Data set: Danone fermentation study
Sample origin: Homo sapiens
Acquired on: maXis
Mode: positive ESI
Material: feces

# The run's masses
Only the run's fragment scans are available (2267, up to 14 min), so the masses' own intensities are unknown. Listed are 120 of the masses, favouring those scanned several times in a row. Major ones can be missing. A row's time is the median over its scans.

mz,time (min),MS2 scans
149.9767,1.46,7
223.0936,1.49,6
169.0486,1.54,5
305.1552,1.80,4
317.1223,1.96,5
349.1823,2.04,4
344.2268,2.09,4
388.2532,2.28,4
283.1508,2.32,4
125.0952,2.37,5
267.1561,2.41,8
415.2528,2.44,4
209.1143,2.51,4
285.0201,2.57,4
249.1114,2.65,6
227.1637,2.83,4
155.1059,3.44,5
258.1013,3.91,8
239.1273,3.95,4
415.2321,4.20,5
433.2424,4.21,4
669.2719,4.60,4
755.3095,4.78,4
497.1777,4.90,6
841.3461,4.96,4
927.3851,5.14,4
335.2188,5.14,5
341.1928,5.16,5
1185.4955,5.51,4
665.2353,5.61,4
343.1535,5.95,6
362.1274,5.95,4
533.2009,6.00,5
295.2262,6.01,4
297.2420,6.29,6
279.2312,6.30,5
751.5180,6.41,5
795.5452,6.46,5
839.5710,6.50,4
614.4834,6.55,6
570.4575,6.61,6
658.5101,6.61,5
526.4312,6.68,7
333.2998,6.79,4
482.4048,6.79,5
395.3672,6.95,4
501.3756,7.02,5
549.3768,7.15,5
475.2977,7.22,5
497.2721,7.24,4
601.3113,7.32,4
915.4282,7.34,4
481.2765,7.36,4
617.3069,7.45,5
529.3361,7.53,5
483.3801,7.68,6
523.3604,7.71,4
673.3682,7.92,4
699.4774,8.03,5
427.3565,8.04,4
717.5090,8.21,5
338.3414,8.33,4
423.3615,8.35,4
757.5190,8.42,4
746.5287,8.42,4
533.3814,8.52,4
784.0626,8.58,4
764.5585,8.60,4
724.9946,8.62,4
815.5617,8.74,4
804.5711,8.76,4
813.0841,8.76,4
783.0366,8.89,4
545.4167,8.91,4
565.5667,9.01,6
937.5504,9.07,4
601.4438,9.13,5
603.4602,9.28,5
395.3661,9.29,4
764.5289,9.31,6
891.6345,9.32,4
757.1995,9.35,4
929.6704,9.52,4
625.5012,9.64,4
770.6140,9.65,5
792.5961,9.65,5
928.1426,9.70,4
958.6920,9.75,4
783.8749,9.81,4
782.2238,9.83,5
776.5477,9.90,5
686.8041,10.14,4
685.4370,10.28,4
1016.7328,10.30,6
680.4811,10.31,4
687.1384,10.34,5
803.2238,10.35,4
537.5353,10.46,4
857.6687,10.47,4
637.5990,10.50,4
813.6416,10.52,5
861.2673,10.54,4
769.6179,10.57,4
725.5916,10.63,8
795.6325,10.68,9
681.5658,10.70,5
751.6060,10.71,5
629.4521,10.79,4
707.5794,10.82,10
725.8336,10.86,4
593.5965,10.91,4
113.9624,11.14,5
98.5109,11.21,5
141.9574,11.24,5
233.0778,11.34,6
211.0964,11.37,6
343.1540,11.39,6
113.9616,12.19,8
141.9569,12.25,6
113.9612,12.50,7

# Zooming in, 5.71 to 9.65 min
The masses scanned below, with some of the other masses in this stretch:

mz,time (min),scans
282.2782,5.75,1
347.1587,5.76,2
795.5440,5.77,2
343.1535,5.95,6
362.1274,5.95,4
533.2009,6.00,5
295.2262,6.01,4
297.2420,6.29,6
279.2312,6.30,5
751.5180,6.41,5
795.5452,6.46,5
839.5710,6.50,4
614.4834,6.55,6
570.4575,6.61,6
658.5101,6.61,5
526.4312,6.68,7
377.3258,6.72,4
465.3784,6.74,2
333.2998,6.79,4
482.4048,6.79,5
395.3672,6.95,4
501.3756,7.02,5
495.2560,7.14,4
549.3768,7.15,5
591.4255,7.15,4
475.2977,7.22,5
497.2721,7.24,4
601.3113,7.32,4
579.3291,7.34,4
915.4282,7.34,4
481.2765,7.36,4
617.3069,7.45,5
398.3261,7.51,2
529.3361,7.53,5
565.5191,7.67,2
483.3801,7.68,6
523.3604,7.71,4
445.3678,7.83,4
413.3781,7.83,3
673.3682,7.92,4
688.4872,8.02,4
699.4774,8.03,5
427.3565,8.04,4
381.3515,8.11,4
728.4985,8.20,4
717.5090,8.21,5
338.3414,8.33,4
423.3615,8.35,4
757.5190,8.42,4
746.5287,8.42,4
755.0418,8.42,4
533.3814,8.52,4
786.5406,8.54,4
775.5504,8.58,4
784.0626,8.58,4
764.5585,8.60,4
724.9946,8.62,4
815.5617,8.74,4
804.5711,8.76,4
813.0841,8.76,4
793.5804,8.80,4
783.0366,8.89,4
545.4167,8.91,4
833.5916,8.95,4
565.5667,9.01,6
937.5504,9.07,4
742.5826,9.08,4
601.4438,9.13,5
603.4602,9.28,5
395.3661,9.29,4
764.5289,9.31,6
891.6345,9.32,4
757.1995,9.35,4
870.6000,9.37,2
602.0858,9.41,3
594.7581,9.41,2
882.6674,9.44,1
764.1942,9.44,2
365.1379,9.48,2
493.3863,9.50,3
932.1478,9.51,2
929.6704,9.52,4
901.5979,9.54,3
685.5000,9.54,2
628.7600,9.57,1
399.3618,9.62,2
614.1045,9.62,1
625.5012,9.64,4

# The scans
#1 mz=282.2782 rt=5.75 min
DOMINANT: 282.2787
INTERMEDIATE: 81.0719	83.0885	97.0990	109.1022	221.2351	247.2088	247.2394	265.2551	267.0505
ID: Best ion formula, uncertain: C18H36NO+.

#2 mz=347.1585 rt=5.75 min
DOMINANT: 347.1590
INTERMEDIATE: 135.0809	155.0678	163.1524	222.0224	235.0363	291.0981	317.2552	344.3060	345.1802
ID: Best ion formula, uncertain: C14H29NaO6P+. This scan alone may not settle the call.

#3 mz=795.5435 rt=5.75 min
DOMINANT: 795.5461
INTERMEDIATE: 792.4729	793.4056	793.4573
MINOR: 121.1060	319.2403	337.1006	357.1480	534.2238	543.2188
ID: Ion formula C39H80NaO14+; adduct and structure open. This ion alone may not settle the call.

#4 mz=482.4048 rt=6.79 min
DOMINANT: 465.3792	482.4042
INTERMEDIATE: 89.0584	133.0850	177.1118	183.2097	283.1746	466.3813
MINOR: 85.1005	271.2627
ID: C25H56NO7+; most likely C25H52O7 as [M+NH4]+. No structure assigned. (p = 0.90). Likely class: Organooxygen compounds.
Possible structures for C25H52O7 [M+NH4]+ (probability): CCCCCCCCCCCCCOCCOCCOCCOCCOCCOCCO: 33%; CC(C)CCCCCCCCCCOCCOCCOCCOCCOCCOCCO: 15%; something else: 52%
Peaks: 85.1005: C6H13+; 183.2097: C13H27+; 283.1746: C12H27O7+; 465.3792: C25H53O7+; 482.4042: C25H56NO7+ precursor

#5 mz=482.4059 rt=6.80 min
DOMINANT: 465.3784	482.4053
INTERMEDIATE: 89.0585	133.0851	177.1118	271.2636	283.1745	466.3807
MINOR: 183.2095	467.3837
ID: C25H56NO7+; most likely C25H52O7 as [M+NH4]+. No structure assigned. (p = 0.90).
Possible structures for C25H52O7 [M+NH4]+ (probability): CCCCCCCCCCCCCOCCOCCOCCOCCOCCOCCO: 33%; CC(C)CCCCCCCCCCOCCOCCOCCOCCOCCOCCO: 15%; something else: 52%
Peaks: 283.1745: C12H27O7+; 465.3784: C25H53O7+; 482.4053: C25H56NO7+ precursor

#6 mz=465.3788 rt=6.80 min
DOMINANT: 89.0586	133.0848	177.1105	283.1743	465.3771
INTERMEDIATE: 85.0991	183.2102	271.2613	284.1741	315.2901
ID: Comes out with scan 4, and the two masses fit one molecule, C25H52O7, as [M+NH4]+ there and [M+H]+ here. The ion is then C25H53O7+.
Possible structures for C25H52O7 [M+H]+ (probability): CCCCCCCCCCCCCOCCOCCOCCOCCOCCOCCO: 34%; CC(C)CCCCCCCCCCOCCOCCOCCOCCOCCOCCO: 13%; something else: 53%
Peaks: 183.2102: C13H27+; 271.2613: C17H35O2+; 283.1743: C12H27O7+; 315.2901: C19H39O3+; 465.3771: C25H53O7+ precursor

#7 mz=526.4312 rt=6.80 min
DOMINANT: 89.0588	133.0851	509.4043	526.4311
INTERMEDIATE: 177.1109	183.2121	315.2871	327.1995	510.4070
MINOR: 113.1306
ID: C27H60NO8+; most likely C27H56O8 as [M+NH4]+. No structure assigned. (p = 0.92).
Possible structures for C27H56O8 [M+NH4]+ (probability): CCCCCCCCCCCCCOCCOCCOCCOCCOCCOCCOCCO: 23%; CC(C)CCCCCCCCCCOCCOCCOCCOCCOCCOCCOCCO: 16%; something else: 61%
Peaks: 327.1995: C14H31O8+; 509.4043: C27H57O8+; 526.4311: C27H60NO8+ precursor

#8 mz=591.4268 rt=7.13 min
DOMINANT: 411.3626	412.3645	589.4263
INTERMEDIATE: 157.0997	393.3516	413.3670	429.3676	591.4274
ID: C35H59O7+; most likely C35H58O7 as [M+H]+. No structure assigned. (p = 0.93).
Possible structures for C35H58O7 [M+H]+ (probability): CCC(CCC(C)C1CCC2C3C(=O)C=C4CC(OC5OC(CO)C(O)C(O)C5O)CCC4(C)C3CCC12C)C(C)C: 47%; something else: 53%
Peaks: 393.3516: C29H45+; 411.3626: C29H47O+; 591.4274: C35H59O7+ precursor

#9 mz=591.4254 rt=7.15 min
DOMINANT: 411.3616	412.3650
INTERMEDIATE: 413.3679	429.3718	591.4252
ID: C35H59O7+; most likely C35H58O7 as [M+H]+. No structure assigned. (p = 0.95).
Possible structures for C35H58O7 [M+H]+ (probability): CCC(CCC(C)C1CCC2C3C(=O)C=C4CC(OC5OC(CO)C(O)C(O)C5O)CCC4(C)C3CCC12C)C(C)C: 47%; something else: 53%
Peaks: 411.3616: C29H47O+; 429.3718: C29H49O2+; 591.4252: C35H59O7+ precursor

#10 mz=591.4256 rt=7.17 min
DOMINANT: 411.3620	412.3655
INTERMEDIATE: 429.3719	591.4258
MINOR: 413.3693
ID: C35H59O7+; most likely C35H58O7 as [M+H]+. No structure assigned. (p = 0.95).
Possible structures for C35H58O7 [M+H]+ (probability): CCC(CCC(C)C1CCC2C3C(=O)C=C4CC(OC5OC(CO)C(O)C(O)C5O)CCC4(C)C3CCC12C)C(C)C: 47%; something else: 53%
Peaks: 411.3620: C29H47O+; 429.3719: C29H49O2+; 591.4258: C35H59O7+ precursor

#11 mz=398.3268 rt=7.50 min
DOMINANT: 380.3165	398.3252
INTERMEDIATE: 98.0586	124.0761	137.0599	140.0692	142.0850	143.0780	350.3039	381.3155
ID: Ion formula C23H44NO4+; adduct and structure open. (p = 0.98).
Peaks: 124.0761: C7H10NO+; 137.0599: C8H9O2+; 350.3039: C22H40NO2+; 380.3165: C23H42NO3+; 398.3252: C23H44NO4+ precursor

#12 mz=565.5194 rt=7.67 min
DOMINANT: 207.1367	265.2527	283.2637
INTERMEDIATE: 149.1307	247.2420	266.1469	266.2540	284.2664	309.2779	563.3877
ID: Ion formula C36H69O4+; adduct and structure open. (p = 1.00).
Peaks: 207.1367: C13H19O2+; 247.2420: C18H31+; 265.2527: C18H33O+; 283.2637: C18H35O2+; 309.2779: C20H37O2+

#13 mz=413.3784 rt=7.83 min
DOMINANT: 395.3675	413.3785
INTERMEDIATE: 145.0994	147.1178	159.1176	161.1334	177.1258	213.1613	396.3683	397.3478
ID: Ion formula C29H49O+; adduct and structure open. (p = 0.93).
Peaks: 395.3675: C29H47+; 397.3478: C28H45O+; 413.3785: C29H49O+ precursor

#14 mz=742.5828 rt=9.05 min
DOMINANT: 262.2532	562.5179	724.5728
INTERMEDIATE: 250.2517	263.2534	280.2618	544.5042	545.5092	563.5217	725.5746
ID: Ion formula C42H80NO9+; adduct and structure open. (p = 0.99).
Peaks: 250.2517: C17H32N+; 262.2532: C18H32N+; 280.2618: C18H34NO+; 545.5092: C40H65+; 562.5179: C36H68NO3+; 724.5728: C42H78NO8+

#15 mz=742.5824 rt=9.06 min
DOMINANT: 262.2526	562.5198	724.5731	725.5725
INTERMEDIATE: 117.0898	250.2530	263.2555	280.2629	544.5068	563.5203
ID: C42H80NO9+; most likely C42H79NO9 as [M+H]+. No structure assigned. (p = 0.98). Likely class: Sphingolipids.
Peaks: 250.2530: C17H32N+; 262.2526: C18H32N+; 280.2629: C18H34NO+; 544.5068: C36H66NO2+; 562.5198: C36H68NO3+; 724.5731: C42H78NO8+

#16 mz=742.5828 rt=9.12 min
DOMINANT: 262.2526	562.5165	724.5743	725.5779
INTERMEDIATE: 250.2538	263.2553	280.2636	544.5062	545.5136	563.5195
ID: C42H80NO9+; most likely C42H79NO9 as [M+H]+. No structure assigned. (p = 0.99).
Peaks: 250.2538: C17H32N+; 262.2526: C18H32N+; 280.2636: C18H34NO+; 544.5062: C36H66NO2+; 545.5136: C33H69O5+; 562.5165: C36H68NO3+; 724.5743: C42H78NO8+; 725.5779: C42H79NO8+•

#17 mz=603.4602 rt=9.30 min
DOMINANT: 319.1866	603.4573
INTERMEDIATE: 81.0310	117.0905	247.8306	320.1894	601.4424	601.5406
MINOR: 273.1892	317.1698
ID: Best ion formula, uncertain: C35H64NaO6+. (p = 0.56).
Possible structures for C35H64O6 [M+Na]+ (probability): Longifolicin, CCCCCCCCCCCCCCC(O)C1CCC(C(O)CCC(O)CCCCCCCC2=CC(C)OC2=O)O1: 4%; Murisolin, CCCCCCCCCCCCC(O)C1CCC(C(O)CCCCCCCCCCC(O)CC2=CC(C)OC2=O)O1: 4%; Corossoline, CCCCCCCCCCCCC(O)C1CCC(C(O)CCCCC(O)CCCCCCCC2=CC(C)OC2=O)O1: 3%; something else: 89%
Peaks: 81.0310: C3H6NaO+; 117.0905: C6H13O2+; 319.1866: C17H28NaO4+; 603.4573: C35H64NaO6+ precursor

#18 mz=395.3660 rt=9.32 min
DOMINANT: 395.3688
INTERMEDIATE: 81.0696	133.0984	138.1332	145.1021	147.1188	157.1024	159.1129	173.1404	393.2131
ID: Best ion formula, uncertain: C29H47+. This scan alone may not settle the call.

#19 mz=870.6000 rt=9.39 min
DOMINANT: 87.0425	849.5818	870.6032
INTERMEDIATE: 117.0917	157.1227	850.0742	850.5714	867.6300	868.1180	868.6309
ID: Low-mass fragments fit 157.1227 C9H17O2+, 117.0917 C6H13O2+.

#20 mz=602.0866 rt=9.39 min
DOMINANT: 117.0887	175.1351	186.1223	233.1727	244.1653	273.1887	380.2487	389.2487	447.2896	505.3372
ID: Not annotated.

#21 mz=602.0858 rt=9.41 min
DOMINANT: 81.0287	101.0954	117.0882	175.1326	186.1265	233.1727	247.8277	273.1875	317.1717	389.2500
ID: Unknown.

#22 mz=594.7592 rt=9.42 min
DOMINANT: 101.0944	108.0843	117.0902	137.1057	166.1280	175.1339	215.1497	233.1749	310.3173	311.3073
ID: No confident match or formula.

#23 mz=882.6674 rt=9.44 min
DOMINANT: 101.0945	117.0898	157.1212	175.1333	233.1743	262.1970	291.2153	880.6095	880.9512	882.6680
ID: Unknown.

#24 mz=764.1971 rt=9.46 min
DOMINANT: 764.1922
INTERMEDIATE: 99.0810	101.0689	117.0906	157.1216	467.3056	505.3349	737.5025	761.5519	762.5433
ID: Low-mass fragments fit 99.0810 C6H11O+.

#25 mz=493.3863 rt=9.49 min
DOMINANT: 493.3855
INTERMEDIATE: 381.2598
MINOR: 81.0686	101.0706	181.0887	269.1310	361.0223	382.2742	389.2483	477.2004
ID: Best ion formula, uncertain: C28H54NaO5+. This scan alone may not settle the call.

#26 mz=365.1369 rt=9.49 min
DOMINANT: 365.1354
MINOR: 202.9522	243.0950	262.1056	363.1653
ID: Best ion formula, uncertain: C20H22NaO5+. This scan alone may not settle the call.

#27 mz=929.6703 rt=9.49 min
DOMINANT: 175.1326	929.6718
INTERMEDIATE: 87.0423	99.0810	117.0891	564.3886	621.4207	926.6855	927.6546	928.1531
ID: Low-mass fragments fit 99.0810 C6H11O+.

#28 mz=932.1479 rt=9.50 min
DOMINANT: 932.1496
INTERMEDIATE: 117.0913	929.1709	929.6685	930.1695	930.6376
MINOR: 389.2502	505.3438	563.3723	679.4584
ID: Low-mass fragments fit 117.0913 C6H13O2+.

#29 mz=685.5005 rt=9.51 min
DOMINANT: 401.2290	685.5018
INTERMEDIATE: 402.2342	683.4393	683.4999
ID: Best ion formula, uncertain: C40H70NaO7+. (p = 0.64).
Peaks: 401.2290: C22H34NaO5+; 685.5018: C40H70NaO7+ precursor

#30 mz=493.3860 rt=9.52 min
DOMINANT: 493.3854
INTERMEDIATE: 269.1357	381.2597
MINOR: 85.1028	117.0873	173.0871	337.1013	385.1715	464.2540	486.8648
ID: Best ion formula, uncertain: C28H54NaO5+. This scan alone may not settle the call.

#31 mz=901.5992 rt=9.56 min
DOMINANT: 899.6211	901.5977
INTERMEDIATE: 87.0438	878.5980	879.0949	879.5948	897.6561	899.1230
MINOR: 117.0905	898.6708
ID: Low-mass fragments fit 87.0438 C4H7O2+.

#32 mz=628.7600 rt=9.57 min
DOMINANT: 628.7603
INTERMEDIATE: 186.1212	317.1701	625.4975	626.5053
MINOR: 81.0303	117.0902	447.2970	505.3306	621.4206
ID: Likely inorganic or metal-containing ion. This scan alone may not settle the call. (p = 0.64)

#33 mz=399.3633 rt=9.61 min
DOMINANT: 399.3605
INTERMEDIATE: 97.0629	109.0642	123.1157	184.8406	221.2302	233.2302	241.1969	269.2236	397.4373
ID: Ion formula C28H47O+; adduct and structure open. This scan alone may not settle the call.

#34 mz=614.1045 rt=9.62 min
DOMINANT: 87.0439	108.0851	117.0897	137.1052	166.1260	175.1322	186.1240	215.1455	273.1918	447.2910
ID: Low-mass fragments fit 87.0439 C4H7O2+.

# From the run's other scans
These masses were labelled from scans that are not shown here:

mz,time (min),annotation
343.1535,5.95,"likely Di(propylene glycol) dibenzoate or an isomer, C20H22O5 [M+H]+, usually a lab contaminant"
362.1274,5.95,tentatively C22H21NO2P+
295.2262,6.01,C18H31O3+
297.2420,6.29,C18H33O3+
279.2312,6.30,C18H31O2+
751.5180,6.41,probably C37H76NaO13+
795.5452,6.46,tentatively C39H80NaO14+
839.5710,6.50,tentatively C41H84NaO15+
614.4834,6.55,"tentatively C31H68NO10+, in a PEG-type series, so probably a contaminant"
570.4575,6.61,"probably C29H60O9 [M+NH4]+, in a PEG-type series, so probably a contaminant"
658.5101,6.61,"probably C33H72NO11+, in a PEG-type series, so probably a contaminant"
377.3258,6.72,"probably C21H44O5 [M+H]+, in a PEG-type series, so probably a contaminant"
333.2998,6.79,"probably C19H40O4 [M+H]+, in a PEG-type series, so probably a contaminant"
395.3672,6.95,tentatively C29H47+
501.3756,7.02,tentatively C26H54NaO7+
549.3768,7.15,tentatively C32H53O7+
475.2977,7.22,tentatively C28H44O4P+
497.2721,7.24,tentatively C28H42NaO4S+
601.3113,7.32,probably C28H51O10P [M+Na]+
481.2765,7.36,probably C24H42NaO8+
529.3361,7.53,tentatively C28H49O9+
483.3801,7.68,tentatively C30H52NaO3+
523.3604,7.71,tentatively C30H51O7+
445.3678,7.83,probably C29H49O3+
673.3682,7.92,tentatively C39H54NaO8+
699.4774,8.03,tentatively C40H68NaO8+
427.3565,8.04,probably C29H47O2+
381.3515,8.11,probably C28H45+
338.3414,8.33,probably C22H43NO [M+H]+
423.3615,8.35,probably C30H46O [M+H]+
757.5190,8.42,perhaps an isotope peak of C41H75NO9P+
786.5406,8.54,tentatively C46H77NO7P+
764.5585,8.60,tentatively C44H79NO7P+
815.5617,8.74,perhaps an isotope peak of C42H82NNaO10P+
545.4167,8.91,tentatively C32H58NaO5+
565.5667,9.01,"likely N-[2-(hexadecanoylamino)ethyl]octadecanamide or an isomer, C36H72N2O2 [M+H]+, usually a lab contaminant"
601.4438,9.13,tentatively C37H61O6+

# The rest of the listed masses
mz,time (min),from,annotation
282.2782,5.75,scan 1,tentatively C18H36NO+
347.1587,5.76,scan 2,tentatively C14H29NaO6P+
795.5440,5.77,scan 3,probably C39H80NaO14+
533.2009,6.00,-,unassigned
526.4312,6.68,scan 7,"probably C27H56O8 [M+NH4]+, in a PEG-type series, so probably a contaminant"
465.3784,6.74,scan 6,"probably C25H52O7 [M+H]+, in a PEG-type series, so probably a contaminant"
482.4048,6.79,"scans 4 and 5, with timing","probably [M+NH4]+ of the molecule that gives 465.3784 (C25H52O7), in a PEG-type series, so probably a contaminant"
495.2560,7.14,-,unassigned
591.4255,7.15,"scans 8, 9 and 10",probably C35H58O7 [M+H]+
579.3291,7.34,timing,probably [M+H]+ of the molecule that gives 601.3113 (C28H51O10P)
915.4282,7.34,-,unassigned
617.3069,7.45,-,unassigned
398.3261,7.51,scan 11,C23H44NO4+
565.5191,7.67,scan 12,C36H69O4+
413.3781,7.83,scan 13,C29H49O+
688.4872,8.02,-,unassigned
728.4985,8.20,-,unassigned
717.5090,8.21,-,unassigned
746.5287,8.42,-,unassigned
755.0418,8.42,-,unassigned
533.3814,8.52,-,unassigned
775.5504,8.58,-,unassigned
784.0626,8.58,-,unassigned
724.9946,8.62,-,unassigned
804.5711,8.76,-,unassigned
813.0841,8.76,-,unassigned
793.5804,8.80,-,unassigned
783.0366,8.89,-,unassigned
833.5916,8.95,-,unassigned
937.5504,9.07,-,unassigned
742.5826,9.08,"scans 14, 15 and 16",probably C42H79NO9 [M+H]+
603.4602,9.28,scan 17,tentatively C35H64NaO6+
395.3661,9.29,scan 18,tentatively C29H47+
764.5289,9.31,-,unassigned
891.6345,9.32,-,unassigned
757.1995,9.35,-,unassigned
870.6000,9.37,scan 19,unassigned
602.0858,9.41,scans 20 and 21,unassigned
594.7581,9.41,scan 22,unassigned
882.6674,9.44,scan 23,unassigned
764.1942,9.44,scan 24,unassigned
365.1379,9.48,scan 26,tentatively C20H22NaO5+
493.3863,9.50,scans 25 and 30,tentatively C28H54NaO5+
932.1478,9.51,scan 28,unassigned
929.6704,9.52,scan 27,unassigned
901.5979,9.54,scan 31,unassigned
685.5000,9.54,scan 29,tentatively C40H70NaO7+
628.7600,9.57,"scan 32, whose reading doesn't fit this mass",unassigned
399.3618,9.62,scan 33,probably C28H47O+
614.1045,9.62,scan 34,unassigned
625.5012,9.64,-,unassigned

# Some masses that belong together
- At 6.74 min, 2 masses probably come from one molecule, C25H52O7, in a PEG-type series, so probably a contaminant: 465.3784 [M+H]+ and 482.4048 [M+NH4]+.
- At 7.32 min, 2 masses probably come from one molecule, C28H51O10P: 601.3113 [M+Na]+ and 579.3291 [M+H]+.